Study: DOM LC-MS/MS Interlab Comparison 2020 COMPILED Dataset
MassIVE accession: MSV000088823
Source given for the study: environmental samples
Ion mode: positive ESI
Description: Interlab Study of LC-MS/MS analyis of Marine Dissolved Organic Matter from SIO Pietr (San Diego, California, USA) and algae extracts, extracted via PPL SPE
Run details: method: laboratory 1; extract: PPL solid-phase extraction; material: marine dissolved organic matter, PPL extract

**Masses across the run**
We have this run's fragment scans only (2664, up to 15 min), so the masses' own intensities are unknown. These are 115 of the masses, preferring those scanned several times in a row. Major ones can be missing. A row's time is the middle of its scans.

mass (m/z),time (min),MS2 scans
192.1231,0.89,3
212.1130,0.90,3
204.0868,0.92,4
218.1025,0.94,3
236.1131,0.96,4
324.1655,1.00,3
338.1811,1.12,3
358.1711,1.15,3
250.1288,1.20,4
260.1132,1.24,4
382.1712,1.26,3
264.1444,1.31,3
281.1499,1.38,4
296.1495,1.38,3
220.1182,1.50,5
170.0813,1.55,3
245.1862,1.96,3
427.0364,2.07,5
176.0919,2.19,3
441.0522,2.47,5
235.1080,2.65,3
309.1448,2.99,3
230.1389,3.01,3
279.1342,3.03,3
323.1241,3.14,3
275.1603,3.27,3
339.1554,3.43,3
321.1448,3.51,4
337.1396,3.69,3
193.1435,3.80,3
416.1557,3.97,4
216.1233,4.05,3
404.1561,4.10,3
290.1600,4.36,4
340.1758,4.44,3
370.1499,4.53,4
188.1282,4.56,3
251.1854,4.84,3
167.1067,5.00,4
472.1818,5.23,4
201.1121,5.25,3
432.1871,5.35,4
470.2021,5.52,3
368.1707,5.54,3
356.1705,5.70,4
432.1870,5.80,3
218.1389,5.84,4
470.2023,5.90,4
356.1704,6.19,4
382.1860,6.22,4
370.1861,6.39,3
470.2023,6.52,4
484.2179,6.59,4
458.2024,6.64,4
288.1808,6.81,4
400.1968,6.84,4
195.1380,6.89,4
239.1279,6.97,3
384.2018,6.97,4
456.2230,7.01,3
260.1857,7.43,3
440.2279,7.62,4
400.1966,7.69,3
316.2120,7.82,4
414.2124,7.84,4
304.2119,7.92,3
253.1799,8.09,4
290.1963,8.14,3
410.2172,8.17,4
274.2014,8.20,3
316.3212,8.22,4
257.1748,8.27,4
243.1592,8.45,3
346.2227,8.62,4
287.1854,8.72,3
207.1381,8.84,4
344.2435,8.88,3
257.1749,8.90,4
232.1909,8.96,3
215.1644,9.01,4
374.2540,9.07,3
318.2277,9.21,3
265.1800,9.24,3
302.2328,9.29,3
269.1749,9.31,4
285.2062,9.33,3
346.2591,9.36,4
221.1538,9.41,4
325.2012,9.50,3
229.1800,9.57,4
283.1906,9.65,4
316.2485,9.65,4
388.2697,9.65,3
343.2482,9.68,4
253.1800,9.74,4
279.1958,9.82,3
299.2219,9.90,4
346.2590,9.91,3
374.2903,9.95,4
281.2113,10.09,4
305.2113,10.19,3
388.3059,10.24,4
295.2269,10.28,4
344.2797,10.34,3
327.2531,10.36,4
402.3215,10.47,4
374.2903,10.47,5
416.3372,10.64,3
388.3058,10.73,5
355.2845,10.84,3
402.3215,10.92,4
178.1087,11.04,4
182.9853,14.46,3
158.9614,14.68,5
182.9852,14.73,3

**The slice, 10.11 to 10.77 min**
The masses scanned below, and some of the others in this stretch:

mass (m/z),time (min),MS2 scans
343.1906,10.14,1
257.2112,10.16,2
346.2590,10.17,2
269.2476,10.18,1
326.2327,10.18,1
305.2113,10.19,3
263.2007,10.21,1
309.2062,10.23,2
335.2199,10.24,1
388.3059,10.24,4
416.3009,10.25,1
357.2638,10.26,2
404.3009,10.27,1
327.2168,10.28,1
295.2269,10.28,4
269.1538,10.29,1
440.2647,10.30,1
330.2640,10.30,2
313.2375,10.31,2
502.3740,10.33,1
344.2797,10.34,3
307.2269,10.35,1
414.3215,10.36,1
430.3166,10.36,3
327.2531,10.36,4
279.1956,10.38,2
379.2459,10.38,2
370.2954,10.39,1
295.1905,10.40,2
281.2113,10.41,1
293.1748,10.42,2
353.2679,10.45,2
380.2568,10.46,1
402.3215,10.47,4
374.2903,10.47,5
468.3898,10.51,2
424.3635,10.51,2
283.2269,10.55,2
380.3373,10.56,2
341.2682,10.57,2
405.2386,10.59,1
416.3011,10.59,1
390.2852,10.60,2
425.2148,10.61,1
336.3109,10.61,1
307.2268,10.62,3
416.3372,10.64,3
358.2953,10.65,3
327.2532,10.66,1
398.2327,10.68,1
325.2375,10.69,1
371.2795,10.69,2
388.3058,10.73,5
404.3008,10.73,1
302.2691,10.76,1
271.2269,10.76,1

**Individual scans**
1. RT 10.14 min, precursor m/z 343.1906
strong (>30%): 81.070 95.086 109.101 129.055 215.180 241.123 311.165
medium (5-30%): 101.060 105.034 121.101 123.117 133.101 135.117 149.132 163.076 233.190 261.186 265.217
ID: Ion formula C21H27O4+; adduct and structure open. Estimated probability 1.00.
Peak assignments: m/z 311.165 C20H23O3+; m/z 261.186 C17H25O2+; m/z 241.123 C16H17O2+; m/z 215.180 C16H23+; m/z 163.076 C10H11O2+; m/z 149.132 C11H17+; m/z 135.117 C10H15+; m/z 133.101 C10H13+; m/z 129.055 C6H9O3+; m/z 123.117 C9H15+; m/z 121.101 C9H13+; m/z 109.101 C8H13+; m/z 105.034 C7H5O+; m/z 101.060 C5H9O2+; m/z 95.086 C7H11+; m/z 81.070 C6H9+

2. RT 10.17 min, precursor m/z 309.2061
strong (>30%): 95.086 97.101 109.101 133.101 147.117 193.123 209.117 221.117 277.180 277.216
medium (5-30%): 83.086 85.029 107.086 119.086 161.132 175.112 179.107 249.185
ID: Ion formula C18H29O4+; adduct and structure open. Estimated probability 0.99.
Peak assignments: m/z 277.180 C17H25O3+; m/z 249.185 C16H25O2+; m/z 221.117 C13H17O3+; m/z 209.117 C12H17O3+; m/z 193.123 C12H17O2+; m/z 179.107 C11H15O2+; m/z 175.112 C12H15O+; m/z 161.132 C12H17+; m/z 147.117 C11H15+; m/z 133.101 C10H13+; m/z 119.086 C9H11+; m/z 109.101 C8H13+; m/z 107.086 C8H11+; m/z 97.101 C7H13+; m/z 95.086 C7H11+; m/z 85.029 C4H5O2+; m/z 83.086 C6H11+

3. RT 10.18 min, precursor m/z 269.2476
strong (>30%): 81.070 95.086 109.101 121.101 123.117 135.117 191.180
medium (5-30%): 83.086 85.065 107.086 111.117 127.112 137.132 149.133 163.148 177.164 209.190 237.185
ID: Likely formula C17H32O2 ([M+H]+, ion C17H33O2+). Estimated probability 0.76.
Peak assignments: m/z 209.190 C14H25O+; m/z 191.180 C14H23+; m/z 137.132 C10H17+; m/z 135.117 C10H15+; m/z 127.112 C8H15O+; m/z 123.117 C9H15+; m/z 121.101 C9H13+; m/z 111.117 C8H15+; m/z 109.101 C8H13+; m/z 107.086 C8H11+; m/z 95.086 C7H11+; m/z 85.065 C5H9O+; m/z 83.086 C6H11+; m/z 81.070 C6H9+

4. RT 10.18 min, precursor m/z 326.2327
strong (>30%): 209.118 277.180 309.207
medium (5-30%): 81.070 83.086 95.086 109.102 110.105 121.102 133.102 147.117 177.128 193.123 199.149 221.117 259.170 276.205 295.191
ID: Ion formula C18H32NO4+; adduct and structure open. Estimated probability 1.00.
Peak assignments: m/z 309.207 C18H29O4+; m/z 295.191 C17H27O4+; m/z 277.180 C17H25O3+; m/z 259.170 C17H23O2+; m/z 209.118 C12H17O3+; m/z 199.149 C15H19+; m/z 193.123 C12H17O2+; m/z 177.128 C12H17O+; m/z 147.117 C11H15+; m/z 133.102 C10H13+; m/z 121.102 C9H13+; m/z 109.102 C8H13+; m/z 95.086 C7H11+; m/z 83.086 C6H11+; m/z 81.070 C6H9+

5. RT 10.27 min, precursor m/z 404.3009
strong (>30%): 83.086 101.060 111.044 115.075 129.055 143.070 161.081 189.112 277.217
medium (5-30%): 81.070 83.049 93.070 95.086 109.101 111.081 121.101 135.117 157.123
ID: Likely formula C21H38O6 ([M+NH4]+, ion C21H42NO6+). Estimated probability 1.00. Likely class: Fatty Acyls.
Peak assignments: m/z 277.217 C18H29O2+; m/z 189.112 C9H17O4+; m/z 161.081 C7H13O4+; m/z 157.123 C9H17O2+; m/z 143.070 C7H11O3+; m/z 135.117 C10H15+; m/z 129.055 C6H9O3+; m/z 121.101 C9H13+; m/z 115.075 C6H11O2+; m/z 111.081 C7H11O+; m/z 111.044 C6H7O2+; m/z 109.101 C8H13+; m/z 101.060 C5H9O2+; m/z 95.086 C7H11+; m/z 93.070 C7H9+; m/z 83.086 C6H11+; m/z 83.049 C5H7O+; m/z 81.070 C6H9+

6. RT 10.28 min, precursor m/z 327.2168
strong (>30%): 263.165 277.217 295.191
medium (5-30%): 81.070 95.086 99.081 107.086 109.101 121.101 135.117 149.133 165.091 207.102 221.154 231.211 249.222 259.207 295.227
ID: Likely formula C18H30O5 ([M+H]+, ion C18H31O5+). Estimated probability 0.90.
Peak assignments: m/z 295.191 C17H27O4+; m/z 263.165 C16H23O3+; m/z 249.222 C17H29O+; m/z 231.211 C17H27+; m/z 221.154 C14H21O2+; m/z 165.091 C10H13O2+; m/z 149.133 C11H17+; m/z 135.117 C10H15+; m/z 121.101 C9H13+; m/z 109.101 C8H13+; m/z 107.086 C8H11+; m/z 99.081 C6H11O+; m/z 95.086 C7H11+; m/z 81.070 C6H9+

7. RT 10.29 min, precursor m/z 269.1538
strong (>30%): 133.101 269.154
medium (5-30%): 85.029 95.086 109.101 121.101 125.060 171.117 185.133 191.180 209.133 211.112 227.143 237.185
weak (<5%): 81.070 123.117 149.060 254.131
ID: Ion formula C18H21O2+; adduct and structure open. Estimated probability 1.00.
Peak assignments: m/z 269.154 C18H21O2+ (precursor); m/z 227.143 C16H19O+; m/z 211.112 C15H15O+; m/z 209.133 C16H17+; m/z 185.133 C14H17+; m/z 171.117 C13H15+; m/z 149.060 C9H9O2+; m/z 133.101 C10H13+; m/z 125.060 C7H9O2+; m/z 123.117 C9H15+; m/z 121.101 C9H13+; m/z 109.101 C8H13+; m/z 95.086 C7H11+; m/z 85.029 C4H5O2+; m/z 81.070 C6H9+

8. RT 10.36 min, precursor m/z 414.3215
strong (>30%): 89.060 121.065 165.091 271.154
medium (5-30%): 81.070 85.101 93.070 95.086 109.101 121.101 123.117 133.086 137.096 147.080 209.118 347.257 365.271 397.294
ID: Ion formula C23H44NO5+; adduct and structure open. Estimated probability 1.00.
Peak assignments: m/z 397.294 C23H41O5+; m/z 271.154 C14H23O5+; m/z 209.118 C12H17O3+; m/z 165.091 C10H13O2+; m/z 147.080 C10H11O+; m/z 137.096 C9H13O+; m/z 123.117 C9H15+; m/z 121.101 C9H13+; m/z 121.065 C8H9O+; m/z 109.101 C8H13+; m/z 95.086 C7H11+; m/z 93.070 C7H9+; m/z 85.101 C6H13+; m/z 81.070 C6H9+

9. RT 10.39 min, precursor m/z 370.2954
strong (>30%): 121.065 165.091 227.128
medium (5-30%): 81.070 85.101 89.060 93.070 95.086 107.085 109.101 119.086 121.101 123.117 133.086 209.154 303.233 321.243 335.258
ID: Likely formula C21H36O4 ([M+NH4]+, ion C21H40NO4+). Estimated probability 0.91.
Peak assignments: m/z 335.258 C21H35O3+; m/z 321.243 C20H33O3+; m/z 303.233 C20H31O2+; m/z 227.128 C12H19O4+; m/z 209.154 C13H21O2+; m/z 165.091 C10H13O2+; m/z 123.117 C9H15+; m/z 121.101 C9H13+; m/z 121.065 C8H9O+; m/z 119.086 C9H11+; m/z 109.101 C8H13+; m/z 107.085 C8H11+; m/z 95.086 C7H11+; m/z 93.070 C7H9+; m/z 85.101 C6H13+; m/z 81.070 C6H9+

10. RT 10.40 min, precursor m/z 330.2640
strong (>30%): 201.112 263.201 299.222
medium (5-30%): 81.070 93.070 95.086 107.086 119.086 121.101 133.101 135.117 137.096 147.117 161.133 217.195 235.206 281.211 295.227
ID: Ion formula C18H36NO4+; adduct and structure open. Estimated probability 1.00.
Peak assignments: m/z 299.222 C17H31O4+; m/z 295.227 C18H31O3+; m/z 281.211 C17H29O3+; m/z 263.201 C17H27O2+; m/z 235.206 C16H27O+; m/z 217.195 C16H25+; m/z 201.112 C10H17O4+; m/z 161.133 C12H17+; m/z 147.117 C11H15+; m/z 137.096 C9H13O+; m/z 135.117 C10H15+; m/z 133.101 C10H13+; m/z 121.101 C9H13+; m/z 119.086 C9H11+; m/z 107.086 C8H11+; m/z 95.086 C7H11+; m/z 93.070 C7H9+; m/z 81.070 C6H9+

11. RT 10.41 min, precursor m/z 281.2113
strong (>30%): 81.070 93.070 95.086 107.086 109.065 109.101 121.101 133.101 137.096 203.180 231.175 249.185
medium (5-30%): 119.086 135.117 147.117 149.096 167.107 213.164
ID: Ion formula C17H29O3+; adduct and structure open. Estimated probability 1.00.
Peak assignments: m/z 249.185 C16H25O2+; m/z 231.175 C16H23O+; m/z 213.164 C16H21+; m/z 203.180 C15H23+; m/z 167.107 C10H15O2+; m/z 149.096 C10H13O+; m/z 147.117 C11H15+; m/z 137.096 C9H13O+; m/z 135.117 C10H15+; m/z 133.101 C10H13+; m/z 121.101 C9H13+; m/z 119.086 C9H11+; m/z 109.101 C8H13+; m/z 109.065 C7H9O+; m/z 107.086 C8H11+; m/z 95.086 C7H11+; m/z 93.070 C7H9+; m/z 81.070 C6H9+

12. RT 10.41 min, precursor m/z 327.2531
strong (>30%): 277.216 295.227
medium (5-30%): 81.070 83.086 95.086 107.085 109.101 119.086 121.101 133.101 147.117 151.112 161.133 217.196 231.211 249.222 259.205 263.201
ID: Likely formula C19H34O4 ([M+H]+, ion C19H35O4+). Estimated probability 0.78. Likely class: Fatty Acyls.
Peak assignments: m/z 295.227 C18H31O3+; m/z 277.216 C18H29O2+; m/z 263.201 C17H27O2+; m/z 259.205 C18H27O+; m/z 249.222 C17H29O+; m/z 231.211 C17H27+; m/z 217.196 C16H25+; m/z 161.133 C12H17+; m/z 151.112 C10H15O+; m/z 147.117 C11H15+; m/z 133.101 C10H13+; m/z 121.101 C9H13+; m/z 119.086 C9H11+; m/z 109.101 C8H13+; m/z 107.085 C8H11+; m/z 95.086 C7H11+; m/z 83.086 C6H11+; m/z 81.070 C6H9+
Candidates for C19H34O4 [M+H]+, with the chance of each: dimethyl heptadec-8-enedioate, COC(=O)CCCCCCC=CCCCCCCCC(=O)OC 0.21; none of these 0.79

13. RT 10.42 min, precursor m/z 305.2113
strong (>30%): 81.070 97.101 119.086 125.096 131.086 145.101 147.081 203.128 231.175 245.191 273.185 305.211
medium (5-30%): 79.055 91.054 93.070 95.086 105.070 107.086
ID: Ion formula C19H29O3+; adduct and structure open. Estimated probability 1.00.
Peak assignments: m/z 305.211 C19H29O3+ (precursor); m/z 273.185 C18H25O2+; m/z 245.191 C17H25O+; m/z 231.175 C16H23O+; m/z 147.081 C10H11O+; m/z 145.101 C11H13+; m/z 131.086 C10H11+; m/z 125.096 C8H13O+; m/z 119.086 C9H11+; m/z 107.086 C8H11+; m/z 105.070 C8H9+; m/z 97.101 C7H13+; m/z 95.086 C7H11+; m/z 93.070 C7H9+; m/z 91.054 C7H7+; m/z 81.070 C6H9+; m/z 79.055 C6H7+
Candidates for C19H28O3 [M+H]+, with the chance of each: CCC=CC=C1C(=O)C=CC1CCCCCCCC(=O)OC 0.20; none of these 0.80

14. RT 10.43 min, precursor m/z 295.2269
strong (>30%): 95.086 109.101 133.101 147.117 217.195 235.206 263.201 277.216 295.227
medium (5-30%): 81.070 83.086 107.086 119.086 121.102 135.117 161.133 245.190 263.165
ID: Ion formula C18H31O3+; adduct and structure open. Estimated probability 1.00.
Peak assignments: m/z 295.227 C18H31O3+ (precursor); m/z 277.216 C18H29O2+; m/z 263.201 C17H27O2+; m/z 245.190 C17H25O+; m/z 235.206 C16H27O+; m/z 217.195 C16H25+; m/z 161.133 C12H17+; m/z 147.117 C11H15+; m/z 135.117 C10H15+; m/z 133.101 C10H13+; m/z 121.102 C9H13+; m/z 119.086 C9H11+; m/z 109.101 C8H13+; m/z 107.086 C8H11+; m/z 95.086 C7H11+; m/z 83.086 C6H11+; m/z 81.070 C6H9+

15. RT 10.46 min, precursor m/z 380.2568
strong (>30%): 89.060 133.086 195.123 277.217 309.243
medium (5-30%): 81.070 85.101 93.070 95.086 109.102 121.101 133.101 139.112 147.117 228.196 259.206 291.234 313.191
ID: By mass alone: 147.117 C11H15+, 139.112 C9H15O+, 133.101 C10H13+, 133.086 C6H13O3+, 121.101 C9H13+, 109.102 C8H13+, 95.086 C7H11+, 93.070 C7H9+, 89.060 C4H9O2+, 85.101 C6H13+, 81.070 C6H9+. Ranked ion formulas (unconfirmed): C18H39NO5P+ 0.37. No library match.

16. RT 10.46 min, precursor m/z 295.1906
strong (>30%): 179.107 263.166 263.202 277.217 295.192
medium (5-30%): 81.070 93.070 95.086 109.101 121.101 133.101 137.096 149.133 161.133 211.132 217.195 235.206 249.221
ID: Ion formula C17H27O4+; adduct and structure open. Possibly formed in the source. Estimated probability 0.99.
Peak assignments: m/z 295.192 C17H27O4+ (precursor); m/z 217.195 C16H25+; m/z 211.132 C12H19O3+; m/z 179.107 C11H15O2+; m/z 161.133 C12H17+; m/z 149.133 C11H17+; m/z 137.096 C9H13O+; m/z 133.101 C10H13+; m/z 121.101 C9H13+; m/z 109.101 C8H13+; m/z 95.086 C7H11+; m/z 93.070 C7H9+; m/z 81.070 C6H9+

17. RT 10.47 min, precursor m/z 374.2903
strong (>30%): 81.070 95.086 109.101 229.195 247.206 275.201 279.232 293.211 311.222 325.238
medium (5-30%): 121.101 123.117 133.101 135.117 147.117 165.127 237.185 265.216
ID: Likely formula C20H36O5 ([M+NH4]+, ion C20H40NO5+). Estimated probability 0.99.
Peak assignments: m/z 325.238 C19H33O4+; m/z 311.222 C18H31O4+; m/z 293.211 C18H29O3+; m/z 279.232 C18H31O2+; m/z 275.201 C18H27O2+; m/z 265.216 C17H29O2+; m/z 247.206 C17H27O+; m/z 229.195 C17H25+; m/z 165.127 C11H17O+; m/z 147.117 C11H15+; m/z 135.117 C10H15+; m/z 133.101 C10H13+; m/z 123.117 C9H15+; m/z 121.101 C9H13+; m/z 109.101 C8H13+; m/z 95.086 C7H11+; m/z 81.070 C6H9+

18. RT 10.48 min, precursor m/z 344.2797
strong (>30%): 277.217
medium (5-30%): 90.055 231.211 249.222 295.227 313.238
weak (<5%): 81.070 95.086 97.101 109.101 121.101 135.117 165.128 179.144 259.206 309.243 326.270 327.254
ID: Comes out with scan 12, and together they fit one molecule, C19H34O4, as [M+H]+ there and [M+NH4]+ here. That would make the ion C19H38NO4+.
Peak assignments: m/z 326.270 C19H36NO3+; m/z 313.238 C18H33O4+; m/z 309.243 C19H33O3+; m/z 295.227 C18H31O3+; m/z 277.217 C18H29O2+; m/z 259.206 C18H27O+; m/z 249.222 C17H29O+; m/z 231.211 C17H27+

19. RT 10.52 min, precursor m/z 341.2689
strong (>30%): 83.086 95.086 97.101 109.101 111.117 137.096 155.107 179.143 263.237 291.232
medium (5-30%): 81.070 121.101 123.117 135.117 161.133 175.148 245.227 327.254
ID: Ion formula C20H37O4+; adduct and structure open. Estimated probability 1.00.
Peak assignments: m/z 327.254 C19H35O4+; m/z 291.232 C19H31O2+; m/z 263.237 C18H31O+; m/z 245.227 C18H29+; m/z 179.143 C12H19O+; m/z 175.148 C13H19+; m/z 161.133 C12H17+; m/z 155.107 C9H15O2+; m/z 137.096 C9H13O+; m/z 135.117 C10H15+; m/z 123.117 C9H15+; m/z 121.101 C9H13+; m/z 111.117 C8H15+; m/z 109.101 C8H13+; m/z 97.101 C7H13+; m/z 95.086 C7H11+; m/z 83.086 C6H11+; m/z 81.070 C6H9+

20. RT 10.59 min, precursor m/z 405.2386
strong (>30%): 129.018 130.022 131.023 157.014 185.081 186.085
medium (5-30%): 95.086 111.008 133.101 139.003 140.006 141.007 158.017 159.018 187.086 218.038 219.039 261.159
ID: By mass alone: 157.014 C6H5O5+, 133.101 C10H13+, 129.018 C5H5O4+, 111.008 C5H3O3+, 95.086 C7H11+. Formula: undetermined. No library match.

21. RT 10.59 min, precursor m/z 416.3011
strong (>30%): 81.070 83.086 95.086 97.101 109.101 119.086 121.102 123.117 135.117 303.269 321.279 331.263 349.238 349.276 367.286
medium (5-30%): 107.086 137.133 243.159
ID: Tentative composition C22H42NO6+. Estimated probability 0.54.
Peak assignments: m/z 349.238 C21H33O4+; m/z 321.279 C21H37O2+; m/z 303.269 C21H35O+; m/z 243.159 C13H23O4+; m/z 137.133 C10H17+; m/z 135.117 C10H15+; m/z 123.117 C9H15+; m/z 121.102 C9H13+; m/z 119.086 C9H11+; m/z 109.101 C8H13+; m/z 107.086 C8H11+; m/z 97.101 C7H13+; m/z 95.086 C7H11+; m/z 83.086 C6H11+; m/z 81.070 C6H9+

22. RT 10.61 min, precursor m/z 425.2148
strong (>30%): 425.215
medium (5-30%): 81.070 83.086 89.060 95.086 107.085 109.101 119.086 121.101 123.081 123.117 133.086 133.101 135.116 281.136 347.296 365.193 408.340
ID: Tentative composition C20H34NaO8+. Estimated probability 0.56.
Peak assignments: m/z 425.215 C20H34NaO8+ (precursor); m/z 365.193 C18H30NaO6+; m/z 281.136 C13H22NaO5+; m/z 135.116 C10H15+; m/z 133.101 C10H13+; m/z 133.086 C6H13O3+; m/z 123.117 C9H15+; m/z 123.081 C8H11O+; m/z 121.101 C9H13+; m/z 119.086 C9H11+; m/z 109.101 C8H13+; m/z 107.085 C8H11+; m/z 95.086 C7H11+; m/z 89.060 C4H9O2+; m/z 83.086 C6H11+; m/z 81.070 C6H9+

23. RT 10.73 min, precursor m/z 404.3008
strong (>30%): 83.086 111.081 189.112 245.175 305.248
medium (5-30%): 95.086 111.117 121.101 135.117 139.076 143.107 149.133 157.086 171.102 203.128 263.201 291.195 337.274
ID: Likely formula C21H38O6 ([M+NH4]+, ion C21H42NO6+). Estimated probability 0.88.
Peak assignments: m/z 305.248 C20H33O2+; m/z 291.195 C18H27O3+; m/z 245.175 C13H25O4+; m/z 203.128 C10H19O4+; m/z 189.112 C9H17O4+; m/z 171.102 C9H15O3+; m/z 157.086 C8H13O3+; m/z 149.133 C11H17+; m/z 143.107 C8H15O2+; m/z 139.076 C8H11O2+; m/z 135.117 C10H15+; m/z 121.101 C9H13+; m/z 111.117 C8H15+; m/z 111.081 C7H11O+; m/z 95.086 C7H11+; m/z 83.086 C6H11+

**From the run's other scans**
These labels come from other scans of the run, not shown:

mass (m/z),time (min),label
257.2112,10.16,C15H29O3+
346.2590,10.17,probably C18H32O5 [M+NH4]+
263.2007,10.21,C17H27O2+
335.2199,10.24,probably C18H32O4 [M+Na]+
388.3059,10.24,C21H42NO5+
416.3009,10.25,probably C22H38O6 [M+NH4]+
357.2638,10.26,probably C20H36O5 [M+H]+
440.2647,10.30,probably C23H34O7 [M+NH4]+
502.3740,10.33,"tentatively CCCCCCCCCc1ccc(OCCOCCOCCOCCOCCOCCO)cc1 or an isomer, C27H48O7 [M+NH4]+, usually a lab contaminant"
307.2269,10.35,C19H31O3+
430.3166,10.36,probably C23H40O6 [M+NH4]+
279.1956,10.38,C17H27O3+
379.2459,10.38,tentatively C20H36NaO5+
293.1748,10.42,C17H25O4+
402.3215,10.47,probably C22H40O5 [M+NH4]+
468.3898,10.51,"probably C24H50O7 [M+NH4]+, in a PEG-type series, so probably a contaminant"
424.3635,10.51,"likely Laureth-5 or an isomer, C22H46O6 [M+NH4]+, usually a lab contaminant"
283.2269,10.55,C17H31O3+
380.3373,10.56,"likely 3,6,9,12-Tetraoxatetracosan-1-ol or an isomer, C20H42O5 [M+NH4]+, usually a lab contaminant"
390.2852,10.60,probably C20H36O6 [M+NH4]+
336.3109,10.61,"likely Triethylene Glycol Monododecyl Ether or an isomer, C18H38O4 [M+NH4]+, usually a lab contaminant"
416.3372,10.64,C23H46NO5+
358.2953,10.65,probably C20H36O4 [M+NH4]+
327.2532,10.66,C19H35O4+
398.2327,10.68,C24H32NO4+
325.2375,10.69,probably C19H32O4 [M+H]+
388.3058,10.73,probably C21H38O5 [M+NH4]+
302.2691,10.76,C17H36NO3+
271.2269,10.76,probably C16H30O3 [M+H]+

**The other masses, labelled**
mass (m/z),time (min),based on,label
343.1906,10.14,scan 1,C21H27O4+
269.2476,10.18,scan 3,probably C17H32O2 [M+H]+
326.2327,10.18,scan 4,C18H32NO4+
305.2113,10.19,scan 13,C19H29O3+
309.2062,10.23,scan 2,C18H29O4+
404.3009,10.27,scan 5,probably C21H38O6 [M+NH4]+
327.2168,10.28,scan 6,probably C18H30O5 [M+H]+
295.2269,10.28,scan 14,C18H31O3+
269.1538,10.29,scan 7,C18H21O2+
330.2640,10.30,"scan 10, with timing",probably [M+NH4]+ of the molecule that gives 335.2199 (C18H32O4)
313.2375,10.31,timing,probably [M+H]+ of the molecule that gives 335.2199 (C18H32O4)
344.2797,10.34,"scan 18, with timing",probably [M+NH4]+ of the molecule that gives 327.2531 (C19H34O4)
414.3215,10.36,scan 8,C23H44NO5+
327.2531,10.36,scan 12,probably C19H34O4 [M+H]+
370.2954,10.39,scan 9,probably C21H36O4 [M+NH4]+
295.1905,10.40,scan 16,C17H27O4+
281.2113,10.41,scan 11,C17H29O3+
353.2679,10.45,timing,probably [M+H]+ of the molecule that gives 370.2954 (C21H36O4)
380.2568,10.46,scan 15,unknown
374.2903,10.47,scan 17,probably C20H36O5 [M+NH4]+
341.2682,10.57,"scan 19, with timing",probably [M+H]+ of the molecule that gives 358.2953 (C20H36O4)
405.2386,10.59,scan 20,unknown
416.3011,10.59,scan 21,tentatively C22H42NO6+
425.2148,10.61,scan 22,tentatively C20H34NaO8+
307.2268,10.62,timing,probably [M+H-H2O]+ of the molecule that gives 325.2375 (C19H32O4)
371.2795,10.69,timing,probably [M+H]+ of the molecule that gives 388.3058 (C21H38O5)
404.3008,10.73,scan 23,probably C21H38O6 [M+NH4]+

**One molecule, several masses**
- At 10.24 min, 3 masses probably come from one molecule, C18H32O4: 335.2199 [M+Na]+, 313.2375 [M+H]+ and 330.2640 [M+NH4]+.
- At 10.36 min, 2 masses probably come from one molecule, C19H34O4: 327.2531 [M+H]+ and 344.2797 [M+NH4]+.
- At 10.39 min, 2 masses probably come from one molecule, C21H36O4: 370.2954 [M+NH4]+ and 353.2679 [M+H]+.
- At 10.65 min, 2 masses probably come from one molecule, C20H36O4: 358.2953 [M+NH4]+ and 341.2682 [M+H]+.
- At 10.69 min, 2 masses probably come from one molecule, C19H32O4: 325.2375 [M+H]+ and 307.2268 [M+H-H2O]+.
- At 10.73 min, 2 masses probably come from one molecule, C21H38O5: 388.3058 [M+NH4]+ and 371.2795 [M+H]+.